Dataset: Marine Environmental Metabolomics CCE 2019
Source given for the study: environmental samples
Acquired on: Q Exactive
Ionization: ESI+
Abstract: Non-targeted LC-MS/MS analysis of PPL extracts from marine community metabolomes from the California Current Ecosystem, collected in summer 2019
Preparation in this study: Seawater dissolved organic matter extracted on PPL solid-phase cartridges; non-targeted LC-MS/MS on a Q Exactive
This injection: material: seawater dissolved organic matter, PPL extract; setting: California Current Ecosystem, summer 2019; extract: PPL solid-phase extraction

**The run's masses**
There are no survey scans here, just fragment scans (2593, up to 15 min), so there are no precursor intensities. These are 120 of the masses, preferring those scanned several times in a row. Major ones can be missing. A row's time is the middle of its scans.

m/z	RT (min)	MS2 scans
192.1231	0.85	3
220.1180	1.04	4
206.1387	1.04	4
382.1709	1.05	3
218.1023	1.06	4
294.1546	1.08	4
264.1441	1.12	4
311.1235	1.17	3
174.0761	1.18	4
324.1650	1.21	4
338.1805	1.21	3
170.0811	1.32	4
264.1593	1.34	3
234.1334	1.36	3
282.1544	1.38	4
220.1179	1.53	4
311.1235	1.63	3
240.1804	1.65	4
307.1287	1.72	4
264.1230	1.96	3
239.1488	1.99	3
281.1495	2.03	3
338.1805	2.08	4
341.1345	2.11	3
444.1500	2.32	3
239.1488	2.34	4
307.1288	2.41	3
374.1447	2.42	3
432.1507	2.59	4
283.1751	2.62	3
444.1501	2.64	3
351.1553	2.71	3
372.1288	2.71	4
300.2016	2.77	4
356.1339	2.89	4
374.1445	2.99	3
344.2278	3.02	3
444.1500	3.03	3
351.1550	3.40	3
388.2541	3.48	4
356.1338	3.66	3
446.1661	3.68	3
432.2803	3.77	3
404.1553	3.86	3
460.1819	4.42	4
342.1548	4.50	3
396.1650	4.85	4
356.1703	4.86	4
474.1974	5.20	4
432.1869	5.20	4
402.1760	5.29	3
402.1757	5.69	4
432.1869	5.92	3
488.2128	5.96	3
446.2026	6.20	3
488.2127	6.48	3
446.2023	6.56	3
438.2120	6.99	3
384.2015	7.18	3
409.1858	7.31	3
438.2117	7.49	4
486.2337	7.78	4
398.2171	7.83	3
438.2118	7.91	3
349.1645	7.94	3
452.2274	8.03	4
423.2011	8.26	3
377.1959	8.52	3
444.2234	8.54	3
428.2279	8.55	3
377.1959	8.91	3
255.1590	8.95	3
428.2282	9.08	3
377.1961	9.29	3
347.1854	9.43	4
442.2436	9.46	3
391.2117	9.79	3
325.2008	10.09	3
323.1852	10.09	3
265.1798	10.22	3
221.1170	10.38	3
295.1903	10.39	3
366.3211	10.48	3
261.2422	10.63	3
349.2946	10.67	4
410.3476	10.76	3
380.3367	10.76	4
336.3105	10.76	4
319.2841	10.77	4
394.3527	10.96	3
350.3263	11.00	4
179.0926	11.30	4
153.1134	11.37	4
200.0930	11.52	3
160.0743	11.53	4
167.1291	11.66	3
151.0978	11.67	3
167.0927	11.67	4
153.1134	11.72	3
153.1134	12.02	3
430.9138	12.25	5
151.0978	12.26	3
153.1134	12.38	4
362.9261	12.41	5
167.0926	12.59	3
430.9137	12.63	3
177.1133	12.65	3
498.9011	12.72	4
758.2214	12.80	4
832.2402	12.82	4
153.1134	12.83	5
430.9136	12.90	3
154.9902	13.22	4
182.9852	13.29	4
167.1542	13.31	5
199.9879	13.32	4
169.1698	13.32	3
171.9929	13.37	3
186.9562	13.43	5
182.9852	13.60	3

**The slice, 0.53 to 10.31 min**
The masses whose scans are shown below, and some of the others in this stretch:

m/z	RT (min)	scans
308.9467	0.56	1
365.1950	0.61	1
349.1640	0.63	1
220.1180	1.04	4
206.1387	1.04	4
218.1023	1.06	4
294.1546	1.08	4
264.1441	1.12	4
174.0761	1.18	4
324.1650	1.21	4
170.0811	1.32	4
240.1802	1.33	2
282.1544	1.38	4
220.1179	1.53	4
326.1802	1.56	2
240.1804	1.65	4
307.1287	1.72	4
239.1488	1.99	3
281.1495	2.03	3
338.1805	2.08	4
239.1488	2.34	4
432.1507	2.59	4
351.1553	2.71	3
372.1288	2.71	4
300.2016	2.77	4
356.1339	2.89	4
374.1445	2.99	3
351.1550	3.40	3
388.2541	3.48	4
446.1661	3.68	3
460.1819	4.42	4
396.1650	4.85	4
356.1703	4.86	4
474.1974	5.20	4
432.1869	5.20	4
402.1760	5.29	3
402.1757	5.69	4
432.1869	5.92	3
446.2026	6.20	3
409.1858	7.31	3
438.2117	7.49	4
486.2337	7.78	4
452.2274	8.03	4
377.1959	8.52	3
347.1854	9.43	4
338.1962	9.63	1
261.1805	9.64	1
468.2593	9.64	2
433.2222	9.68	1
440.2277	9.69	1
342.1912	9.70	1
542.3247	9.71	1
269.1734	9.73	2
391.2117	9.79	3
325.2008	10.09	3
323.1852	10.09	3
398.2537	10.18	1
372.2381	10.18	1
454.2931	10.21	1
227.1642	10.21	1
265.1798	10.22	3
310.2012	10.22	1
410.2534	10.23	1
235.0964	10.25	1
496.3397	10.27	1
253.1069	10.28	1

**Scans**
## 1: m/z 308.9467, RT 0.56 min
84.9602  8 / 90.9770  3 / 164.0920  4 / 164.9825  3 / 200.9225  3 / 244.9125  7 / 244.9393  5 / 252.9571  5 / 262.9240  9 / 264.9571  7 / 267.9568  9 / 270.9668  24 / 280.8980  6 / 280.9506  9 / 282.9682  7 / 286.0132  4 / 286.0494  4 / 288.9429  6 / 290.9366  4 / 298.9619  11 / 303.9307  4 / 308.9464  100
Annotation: Reads as inorganic or metal-containing ion.

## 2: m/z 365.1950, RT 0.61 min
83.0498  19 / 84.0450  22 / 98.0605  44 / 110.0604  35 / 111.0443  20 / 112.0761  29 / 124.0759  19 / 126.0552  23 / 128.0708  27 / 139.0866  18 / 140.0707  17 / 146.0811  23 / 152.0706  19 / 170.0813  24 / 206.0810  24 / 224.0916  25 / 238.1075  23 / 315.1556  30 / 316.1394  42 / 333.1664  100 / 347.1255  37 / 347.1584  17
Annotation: By mass alone: 140.0707 C7H10NO2+, 139.0866 C7H11N2O+, 128.0708 C6H10NO2+, 126.0552 C6H8NO2+, 124.0759 C7H10NO+, 112.0761 C6H10NO+, 111.0443 C6H7O2+, 110.0604 C6H8NO+, 98.0605 C5H8NO+, 84.0450 C4H6NO+, 83.0498 C5H7O+. Often a marker: 84.0450 (glutamate or glutamine fragment); isomers are possible. No confident formula. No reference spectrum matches.

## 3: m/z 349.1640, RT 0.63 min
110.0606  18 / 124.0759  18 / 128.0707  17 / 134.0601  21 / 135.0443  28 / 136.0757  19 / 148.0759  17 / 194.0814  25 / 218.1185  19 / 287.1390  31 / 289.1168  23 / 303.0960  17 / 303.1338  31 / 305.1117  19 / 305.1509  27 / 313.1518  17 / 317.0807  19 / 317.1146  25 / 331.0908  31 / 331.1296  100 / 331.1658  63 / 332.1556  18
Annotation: By mass alone: 148.0759 C9H10NO+, 136.0757 C8H10NO+, 134.0601 C8H8NO+, 128.0707 C6H10NO2+, 124.0759 C7H10NO+, 110.0606 C6H8NO+. Often a marker: 136.0757 (tyrosine immonium); isomers are possible. No confident formula. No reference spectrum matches.

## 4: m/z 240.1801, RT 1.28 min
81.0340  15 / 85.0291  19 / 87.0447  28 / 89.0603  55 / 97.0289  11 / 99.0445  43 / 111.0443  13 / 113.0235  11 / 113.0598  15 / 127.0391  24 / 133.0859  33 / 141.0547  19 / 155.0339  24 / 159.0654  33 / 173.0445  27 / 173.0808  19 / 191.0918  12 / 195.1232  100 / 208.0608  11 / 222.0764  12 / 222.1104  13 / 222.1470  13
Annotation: Ion C10H26NO5+, likely [M+NH4]+ of C10H22O5; structure open.
Peaks: 81.0340 C5H5O+ | 85.0291 C4H5O2+ | 87.0447 C4H7O2+ | 89.0603 C4H9O2+ | 97.0289 C5H5O2+ | 99.0445 C5H7O2+ | 111.0443 C6H7O2+ | 113.0598 C6H9O2+ | 195.1232 C8H19O5+ loss of C2H7N

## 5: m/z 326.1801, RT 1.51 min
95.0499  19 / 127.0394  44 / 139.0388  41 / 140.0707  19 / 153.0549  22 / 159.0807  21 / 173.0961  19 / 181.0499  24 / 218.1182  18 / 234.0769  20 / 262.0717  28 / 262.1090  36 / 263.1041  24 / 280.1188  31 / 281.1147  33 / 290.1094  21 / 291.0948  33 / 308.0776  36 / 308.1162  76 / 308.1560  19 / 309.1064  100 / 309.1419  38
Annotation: Tentative composition C13H28NO8+. This ion alone may not settle the call.

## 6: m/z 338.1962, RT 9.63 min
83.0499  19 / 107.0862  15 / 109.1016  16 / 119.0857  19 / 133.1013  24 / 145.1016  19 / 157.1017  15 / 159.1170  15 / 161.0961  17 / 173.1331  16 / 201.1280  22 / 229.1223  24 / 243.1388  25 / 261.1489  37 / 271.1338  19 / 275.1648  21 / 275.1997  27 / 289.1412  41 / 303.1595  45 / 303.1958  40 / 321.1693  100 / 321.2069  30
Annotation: Ion C18H28NO5+, likely [M+NH4]+ of C18H24O5; structure open.
Peaks: 83.0499 C5H7O+ | 107.0862 C8H11+ | 109.1016 C8H13+ | 119.0857 C9H11+ | 133.1013 C10H13+ | 145.1016 C11H13+ loss of C7H15NO5 | 157.1017 C12H13+ loss of C6H15NO5 | 159.1170 C12H15+ loss of C6H13NO5 | 161.0961 C11H13O+ loss of C7H15NO4 | 173.1331 C13H17+ loss of C5H11NO5 | 201.1280 C14H17O+ loss of C4H11NO4 | 229.1223 C15H17O2+ | 243.1388 C16H19O2+ | 261.1489 C16H21O3+ loss of C2H7NO2 | 271.1338 C17H19O3+ | 275.1648 C17H23O3+ loss of CH5NO2 | 303.1595 C18H23O4+ loss of H2O + NH3

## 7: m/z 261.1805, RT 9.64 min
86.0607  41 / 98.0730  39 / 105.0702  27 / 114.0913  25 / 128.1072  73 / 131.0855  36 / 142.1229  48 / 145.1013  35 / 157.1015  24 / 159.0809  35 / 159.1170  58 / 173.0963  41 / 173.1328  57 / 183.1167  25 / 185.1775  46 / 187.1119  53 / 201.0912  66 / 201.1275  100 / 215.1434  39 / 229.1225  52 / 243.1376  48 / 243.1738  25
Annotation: By mass alone: 142.1229 C8H16NO+, 128.1072 C7H14NO+, 114.0913 C6H12NO+, 86.0607 C4H8NO+. No confident formula. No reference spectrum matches.

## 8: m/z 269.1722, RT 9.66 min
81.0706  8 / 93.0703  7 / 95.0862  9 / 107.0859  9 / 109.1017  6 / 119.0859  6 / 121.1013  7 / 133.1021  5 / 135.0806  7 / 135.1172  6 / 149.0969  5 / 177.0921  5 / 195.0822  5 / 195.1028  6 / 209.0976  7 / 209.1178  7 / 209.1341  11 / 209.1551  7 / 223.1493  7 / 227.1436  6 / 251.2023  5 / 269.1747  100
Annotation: Ion C13H26NaO4+, likely [M+Na]+ of C13H26O4; structure open. This ion alone may not settle the call.
Peaks: 81.0706 C6H9+ | 93.0703 C7H9+ | 95.0862 C7H11+ | 107.0859 C8H11+ | 109.1017 C8H13+ | 119.0859 C9H11+ | 121.1013 C9H13+ | 133.1021 C10H13+ | 135.0806 C9H11O+ | 135.1172 C10H15+ | 149.0969 C10H13O+ | 209.1551 C13H21O2+ | 269.1747 C13H26NaO4+ (precursor)

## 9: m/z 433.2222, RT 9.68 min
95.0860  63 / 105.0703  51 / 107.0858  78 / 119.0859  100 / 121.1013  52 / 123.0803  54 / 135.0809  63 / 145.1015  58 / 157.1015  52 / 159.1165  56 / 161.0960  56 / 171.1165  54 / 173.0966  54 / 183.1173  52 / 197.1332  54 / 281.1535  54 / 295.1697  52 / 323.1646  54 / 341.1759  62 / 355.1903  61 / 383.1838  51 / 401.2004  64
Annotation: Tentative composition C24H33O7+.
Peaks: 95.0860 C7H11+ | 105.0703 C8H9+ | 107.0858 C8H11+ | 119.0859 C9H11+ | 121.1013 C9H13+ | 123.0803 C8H11O+ | 135.0809 C9H11O+ | 145.1015 C11H13+ | 157.1015 C12H13+ | 159.1165 C12H15+ | 161.0960 C11H13O+ | 173.0966 C12H13O+ | 183.1173 C14H15+ | 197.1332 C15H17+ | 295.1697 C20H23O2+ loss of C4H10O5 | 323.1646 C21H23O3+ | 341.1759 C21H25O4+ loss of C3H8O3

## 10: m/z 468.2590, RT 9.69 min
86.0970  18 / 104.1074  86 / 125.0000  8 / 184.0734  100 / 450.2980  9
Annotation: By mass alone: 104.1074 C5H14NO+, 86.0970 C5H12N+. Often a marker: 104.1074 (choline); isomers are possible. Ranked ion formulas (unconfirmed): C24H38NO8+ 0.81. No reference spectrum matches.

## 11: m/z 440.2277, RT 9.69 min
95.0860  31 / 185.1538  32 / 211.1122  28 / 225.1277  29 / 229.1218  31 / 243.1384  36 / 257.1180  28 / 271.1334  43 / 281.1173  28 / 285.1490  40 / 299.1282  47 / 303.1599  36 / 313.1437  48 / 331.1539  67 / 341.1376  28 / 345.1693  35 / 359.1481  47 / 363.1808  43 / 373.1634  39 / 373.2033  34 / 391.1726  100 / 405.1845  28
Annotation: Ion C22H34NO8+, likely [M+NH4]+ of C22H30O8; structure open.
Peaks: 95.0860 C7H11+ | 185.1538 C11H21O2+ | 211.1122 C15H15O+ | 225.1277 C16H17O+ | 243.1384 C16H19O2+ loss of C6H15NO6 | 303.1599 C18H23O4+ loss of C4H11NO4 | 313.1437 C19H21O4+ | 363.1808 C20H27O6+ loss of C2H7NO2

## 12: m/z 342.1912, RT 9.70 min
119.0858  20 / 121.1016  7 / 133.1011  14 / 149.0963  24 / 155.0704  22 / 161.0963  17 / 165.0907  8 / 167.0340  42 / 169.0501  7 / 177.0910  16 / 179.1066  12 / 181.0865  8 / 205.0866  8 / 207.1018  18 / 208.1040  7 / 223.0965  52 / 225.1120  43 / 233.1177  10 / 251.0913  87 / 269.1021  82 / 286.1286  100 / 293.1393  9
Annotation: Ion C17H28NO6+, likely [M+NH4]+ of C17H24O6; structure open.
Peaks: 119.0858 C9H11+ | 121.1016 C9H13+ | 133.1011 C10H13+ | 149.0963 C10H13O+ loss of C7H15NO5 | 155.0704 C8H11O3+ loss of C9H17NO3 | 161.0963 C11H13O+ loss of C6H15NO5 | 165.0907 C10H13O2+ loss of C7H15NO4 | 167.0340 C8H7O4+ loss of C9H21NO2 | 169.0501 C8H9O4+ loss of C9H19NO2 | 177.0910 C11H13O2+ loss of C6H15NO4 | 179.1066 C11H15O2+ loss of C6H13NO4 | 181.0865 C10H13O3+ loss of C7H15NO3 | 207.1018 C12H15O3+ loss of C5H13NO3 | 223.0965 C12H15O4+ loss of C5H13NO2 | 233.1177 C14H17O3+ | 269.1021 C13H17O6+ loss of C4H11N | 293.1393 C16H21O5+

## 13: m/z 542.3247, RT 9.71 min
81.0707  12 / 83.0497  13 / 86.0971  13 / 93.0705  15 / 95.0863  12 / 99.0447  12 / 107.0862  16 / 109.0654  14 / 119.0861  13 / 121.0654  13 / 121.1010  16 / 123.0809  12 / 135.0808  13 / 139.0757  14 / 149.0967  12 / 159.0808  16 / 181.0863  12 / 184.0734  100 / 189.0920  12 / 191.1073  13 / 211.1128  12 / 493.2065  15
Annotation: Ion C28H49NO7P+, likely [M+H]+ of C28H48NO7P; structure open. Class: Glycerophospholipids. A better scan would help confirm this.
Peaks: 81.0707 C6H9+ | 83.0497 C5H7O+ | 86.0971 C5H12N+ | 93.0705 C7H9+ | 95.0863 C7H11+ | 99.0447 C5H7O2+ | 107.0862 C8H11+ | 109.0654 C7H9O+ | 119.0861 C9H11+ | 121.0654 C8H9O+ | 121.1010 C9H13+ | 123.0809 C8H11O+ | 135.0808 C9H11O+ | 139.0757 C8H11O2+ | 149.0967 C10H13O+ | 159.0808 C11H11O+ | 181.0863 C10H13O3+ | 184.0734 C5H15NO4P+ | 189.0920 C12H13O2+ | 191.1073 C12H15O2+ | 211.1128 C15H15O+

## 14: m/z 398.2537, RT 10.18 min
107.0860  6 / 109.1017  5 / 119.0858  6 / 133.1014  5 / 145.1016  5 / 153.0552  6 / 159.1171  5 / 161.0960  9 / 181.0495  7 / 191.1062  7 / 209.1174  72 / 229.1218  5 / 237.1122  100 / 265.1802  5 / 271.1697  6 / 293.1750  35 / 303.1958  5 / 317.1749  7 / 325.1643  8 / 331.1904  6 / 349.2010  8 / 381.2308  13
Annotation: Ion C21H36NO6+, likely [M+NH4]+ of C21H32O6; structure open.
Peaks: 107.0860 C8H11+ | 109.1017 C8H13+ | 119.0858 C9H11+ | 133.1014 C10H13+ | 145.1016 C11H13+ | 153.0552 C8H9O3+ | 159.1171 C12H15+ | 161.0960 C11H13O+ | 181.0495 C9H9O4+ | 209.1174 C12H17O3+ loss of C9H19NO3 | 237.1122 C13H17O4+ loss of C8H19NO2 | 265.1802 C16H25O3+ loss of C5H11NO3 | 271.1697 C18H23O2+ | 293.1750 C17H25O4+ loss of C4H11NO2 | 303.1958 C19H27O3+

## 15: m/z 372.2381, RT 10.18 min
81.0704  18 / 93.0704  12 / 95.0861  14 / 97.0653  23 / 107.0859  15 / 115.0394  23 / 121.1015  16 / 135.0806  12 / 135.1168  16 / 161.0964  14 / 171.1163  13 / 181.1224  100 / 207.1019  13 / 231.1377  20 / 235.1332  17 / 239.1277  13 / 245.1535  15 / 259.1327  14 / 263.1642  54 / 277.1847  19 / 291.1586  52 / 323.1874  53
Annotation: Ion C19H34NO6+, likely [M+NH4]+ of C19H30O6; structure open.
Peaks: 81.0704 C6H9+ | 93.0704 C7H9+ | 95.0861 C7H11+ | 97.0653 C6H9O+ | 107.0859 C8H11+ | 115.0394 C5H7O3+ | 121.1015 C9H13+ | 135.0806 C9H11O+ | 135.1168 C10H15+ | 161.0964 C11H13O+ | 181.1224 C11H17O2+ loss of C8H17NO4 | 323.1874 C18H27O5+

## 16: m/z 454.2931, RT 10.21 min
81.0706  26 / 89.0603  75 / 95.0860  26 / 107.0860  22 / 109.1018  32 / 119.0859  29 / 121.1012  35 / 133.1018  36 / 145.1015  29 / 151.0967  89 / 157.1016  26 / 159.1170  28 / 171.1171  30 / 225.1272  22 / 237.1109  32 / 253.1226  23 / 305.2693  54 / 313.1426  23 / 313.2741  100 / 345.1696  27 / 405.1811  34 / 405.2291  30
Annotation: Level 3: LPE 16:0 | C21H44NO7P | [M+H]+.
Peaks: 81.0706 C6H9+ | 89.0603 C4H9O2+ | 95.0860 C7H11+ | 107.0860 C8H11+ | 109.1018 C8H13+ | 119.0859 C9H11+ | 121.1012 C9H13+ | 133.1018 C10H13+ | 145.1015 C11H13+ | 151.0967 C6H15O4+ | 157.1016 C12H13+ | 159.1170 C12H15+ | 171.1171 C13H15+ | 305.2693 C17H37O4+ loss of C4H8NO3P | 313.1426 C12H26O7P+ loss of C9H19N | 313.2741 C19H37O3+ loss of C2H8NO4P

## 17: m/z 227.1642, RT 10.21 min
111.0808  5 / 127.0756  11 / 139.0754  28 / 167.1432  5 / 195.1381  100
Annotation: Ion C13H23O3+, likely [M+H]+ of C13H22O3; structure open.
Chance of each structure for C13H22O3 [M+H]+: Methyl dihydrojasmonate, CCCCCC1C(=O)CCC1CC(=O)OC 0.40 | methyl 2-hexyl-3-oxocyclopentane-1-carboxylate, CCCCCCC1C(=O)CCC1C(=O)OC 0.05 | other 0.55
Peaks: 111.0808 C7H11O+ loss of C6H12O2 | 127.0756 C7H11O2+ loss of C6H12O | 139.0754 C8H11O2+ loss of C5H12O | 167.1432 C11H19O+ loss of C2H4O2 | 195.1381 C12H19O2+ loss of CH4O

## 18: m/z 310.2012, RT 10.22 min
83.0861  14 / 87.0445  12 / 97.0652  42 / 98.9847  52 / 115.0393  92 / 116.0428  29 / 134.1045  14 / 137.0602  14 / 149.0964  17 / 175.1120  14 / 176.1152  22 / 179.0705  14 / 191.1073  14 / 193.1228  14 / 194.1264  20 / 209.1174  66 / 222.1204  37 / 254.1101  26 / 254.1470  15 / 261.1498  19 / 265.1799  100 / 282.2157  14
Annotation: Composition C17H28NO4+; not identified further.
Peaks: 83.0861 C6H11+ | 87.0445 C4H7O2+ | 97.0652 C6H9O+ | 115.0393 C5H7O3+ loss of C12H21NO | 137.0602 C8H9O2+ loss of C9H19NO2 | 149.0964 C10H13O+ loss of C7H15NO3 | 175.1120 C12H15O+ loss of C5H13NO3 | 179.0705 C10H11O3+ loss of C7H17NO | 191.1073 C12H15O2+ loss of C5H13NO2 | 193.1228 C12H17O2+ loss of C5H11NO2 | 209.1174 C12H17O3+ loss of C5H11NO | 261.1498 C16H21O3+ | 265.1799 C16H25O3+ loss of CH3NO

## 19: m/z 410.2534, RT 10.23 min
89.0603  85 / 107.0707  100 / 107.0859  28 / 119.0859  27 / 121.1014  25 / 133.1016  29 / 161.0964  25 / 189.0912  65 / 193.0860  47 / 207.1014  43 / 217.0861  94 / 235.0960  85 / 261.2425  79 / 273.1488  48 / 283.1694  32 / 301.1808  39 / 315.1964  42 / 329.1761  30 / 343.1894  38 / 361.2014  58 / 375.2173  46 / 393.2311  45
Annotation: Ion C22H36NO6+, likely [M+NH4]+ of C22H32O6; structure open.
Chance of each structure for C22H32O6 [M+NH4]+: Nigakilactone B, COC1=CC(C)C2CC3OC(=O)CC4C(C)C(OC)C(O)C(C2(C)C1=O)C34C 0.16 | COC(=O)CC1(C)C(C(C)(C)C(=O)OC)CCC23CC(C)=CC2OC(=O)CC13 0.05 | COC1=CC(C)C2CC3OC(O)CC4C(C)C5OCOC5C(C2(C)C1=O)C34C 0.03 | other 0.76
Peaks: 107.0707 C4H11O3+ | 107.0859 C8H11+ | 119.0859 C9H11+ | 121.1014 C9H13+ | 133.1016 C10H13+ | 161.0964 C11H13O+ | 189.0912 C12H13O2+ | 193.0860 C11H13O3+ | 207.1014 C12H15O3+ | 217.0861 C13H13O3+ | 283.1694 C19H23O2+ | 301.1808 C19H25O3+ | 315.1964 C20H27O3+ | 329.1761 C20H25O4+ | 361.2014 C21H29O5+ | 375.2173 C22H31O5+ loss of H2O + NH3

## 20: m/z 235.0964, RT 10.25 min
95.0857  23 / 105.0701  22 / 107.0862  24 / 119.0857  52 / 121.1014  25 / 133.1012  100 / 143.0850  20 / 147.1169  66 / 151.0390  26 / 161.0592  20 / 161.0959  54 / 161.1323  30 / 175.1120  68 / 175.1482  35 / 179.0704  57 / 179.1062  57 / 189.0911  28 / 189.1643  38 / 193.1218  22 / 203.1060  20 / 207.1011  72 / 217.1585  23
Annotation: Composition C13H15O4+; not identified further.
Peaks: 95.0857 C7H11+ loss of C6H4O4 | 105.0701 C8H9+ loss of C5H6O4 | 107.0862 C8H11+ loss of C5H4O4 | 119.0857 C9H11+ loss of C4H4O4 | 121.1014 C9H13+ loss of C4H2O4 | 133.1012 C10H13+ loss of C3H2O4 | 147.1169 C11H15+ loss of C2O4 | 151.0390 C8H7O3+ loss of C5H8O | 161.0959 C11H13O+ loss of C2H2O3 | 179.0704 C10H11O3+ loss of C3H4O | 189.0911 C12H13O2+ loss of CH2O2

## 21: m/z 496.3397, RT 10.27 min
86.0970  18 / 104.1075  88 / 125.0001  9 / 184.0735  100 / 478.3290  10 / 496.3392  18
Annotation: LPC 16:0, C24H50NO7P, [M+H]+; lysophosphatidylcholine by its class-specific fragments.
Peaks: 86.0970 C5H12N+ | 104.1075 C5H14NO+ | 125.0001 C2H6O4P+ | 184.0735 C5H15NO4P+ | 496.3392 C24H51NO7P+ (precursor)

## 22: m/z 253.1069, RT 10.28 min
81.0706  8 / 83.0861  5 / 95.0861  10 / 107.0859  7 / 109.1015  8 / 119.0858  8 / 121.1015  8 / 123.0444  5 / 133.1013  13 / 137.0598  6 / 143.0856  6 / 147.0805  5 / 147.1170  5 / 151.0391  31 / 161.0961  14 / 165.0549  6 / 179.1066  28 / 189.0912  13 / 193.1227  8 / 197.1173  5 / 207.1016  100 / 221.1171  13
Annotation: Ion C13H17O5+, likely [M+H]+ of C13H16O5; structure open.
Peaks: 81.0706 C6H9+ loss of C7H8O5 | 83.0861 C6H11+ loss of C7H6O5 | 95.0861 C7H11+ loss of C6H6O5 | 107.0859 C8H11+ loss of C5H6O5 | 109.1015 C8H13+ loss of C5H4O5 | 119.0858 C9H11+ loss of C4H6O5 | 121.1015 C9H13+ loss of C4H4O5 | 123.0444 C7H7O2+ loss of C6H10O3 | 133.1013 C10H13+ loss of C3H4O5 | 137.0598 C8H9O2+ loss of C5H8O3 | 143.0856 C11H11+ loss of C2H6O5 | 147.0805 C10H11O+ loss of C3H6O4 | 147.1170 C11H15+ loss of C2H2O5 | 151.0391 C8H7O3+ loss of C5H10O2 | 161.0961 C11H13O+ loss of C2H4O4 | 165.0549 C9H9O3+ loss of C4H8O2 | 179.1066 C11H15O2+ loss of C2H2O3 | 189.0912 C12H13O2+ loss of CH2O2 + H2O | 197.1173 C11H17O3+ loss of C2O2 | 207.1016 C12H15O3+ loss of CH2O2

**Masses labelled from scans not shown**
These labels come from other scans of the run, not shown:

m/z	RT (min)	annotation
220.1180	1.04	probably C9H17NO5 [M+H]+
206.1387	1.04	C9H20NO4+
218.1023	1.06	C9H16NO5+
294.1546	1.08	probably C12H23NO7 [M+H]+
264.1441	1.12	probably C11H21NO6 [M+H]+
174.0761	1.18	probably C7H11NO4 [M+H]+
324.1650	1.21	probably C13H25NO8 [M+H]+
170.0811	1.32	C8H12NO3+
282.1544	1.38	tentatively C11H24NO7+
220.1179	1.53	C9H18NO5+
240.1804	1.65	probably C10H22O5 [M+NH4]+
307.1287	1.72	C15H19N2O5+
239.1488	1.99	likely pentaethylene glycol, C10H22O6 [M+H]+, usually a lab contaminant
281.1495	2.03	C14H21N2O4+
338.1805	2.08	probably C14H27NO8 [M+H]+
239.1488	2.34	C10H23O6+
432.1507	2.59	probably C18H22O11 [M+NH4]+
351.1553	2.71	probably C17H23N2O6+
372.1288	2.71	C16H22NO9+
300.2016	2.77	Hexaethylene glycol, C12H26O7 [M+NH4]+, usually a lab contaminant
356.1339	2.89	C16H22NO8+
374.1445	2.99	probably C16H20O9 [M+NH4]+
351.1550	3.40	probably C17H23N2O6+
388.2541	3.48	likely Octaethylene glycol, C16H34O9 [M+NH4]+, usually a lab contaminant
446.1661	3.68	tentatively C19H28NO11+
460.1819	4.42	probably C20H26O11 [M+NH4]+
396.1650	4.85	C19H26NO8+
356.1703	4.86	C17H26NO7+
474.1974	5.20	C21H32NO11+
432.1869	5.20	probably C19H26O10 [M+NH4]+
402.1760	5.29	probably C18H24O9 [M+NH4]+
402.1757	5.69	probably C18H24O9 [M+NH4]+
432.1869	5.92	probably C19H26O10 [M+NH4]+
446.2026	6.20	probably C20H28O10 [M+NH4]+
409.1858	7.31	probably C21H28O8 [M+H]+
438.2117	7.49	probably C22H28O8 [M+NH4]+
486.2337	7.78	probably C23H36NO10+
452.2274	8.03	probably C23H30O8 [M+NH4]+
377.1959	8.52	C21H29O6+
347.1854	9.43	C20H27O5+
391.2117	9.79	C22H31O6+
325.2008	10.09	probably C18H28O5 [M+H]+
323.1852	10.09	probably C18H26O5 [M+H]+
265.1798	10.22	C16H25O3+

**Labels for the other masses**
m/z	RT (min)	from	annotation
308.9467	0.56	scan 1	probably an inorganic or metal-containing ion
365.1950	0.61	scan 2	unassigned
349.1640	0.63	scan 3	unassigned
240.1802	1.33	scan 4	probably C10H22O5 [M+NH4]+
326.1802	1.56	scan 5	tentatively C13H28NO8+
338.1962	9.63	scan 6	probably C18H24O5 [M+NH4]+
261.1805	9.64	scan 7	unassigned
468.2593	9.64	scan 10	unassigned
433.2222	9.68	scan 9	tentatively C24H33O7+
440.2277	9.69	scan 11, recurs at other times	probably C22H30O8 [M+NH4]+ (perhaps background, or a peak's tail)
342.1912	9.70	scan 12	probably C17H24O6 [M+NH4]+
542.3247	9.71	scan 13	probably C28H48NO7P [M+H]+
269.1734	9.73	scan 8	probably C13H26O4 [M+Na]+
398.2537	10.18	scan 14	probably C21H32O6 [M+NH4]+
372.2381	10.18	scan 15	probably C19H30O6 [M+NH4]+
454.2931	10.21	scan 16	LPE 16:0, C21H44NO7P [M+H]+
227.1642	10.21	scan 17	probably C13H22O3 [M+H]+
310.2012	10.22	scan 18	C17H28NO4+
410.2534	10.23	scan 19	probably C22H32O6 [M+NH4]+
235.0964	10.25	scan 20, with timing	probably [M+H-H2O]+ of the molecule that gives 253.1069 (C13H16O5)
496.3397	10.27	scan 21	LPC 16:0, C24H50NO7P [M+H]+
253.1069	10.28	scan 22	probably C13H16O5 [M+H]+

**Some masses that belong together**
- At 10.28 min, 2 masses probably come from one molecule, C13H16O5: 253.1069 [M+H]+ and 235.0964 [M+H-H2O]+.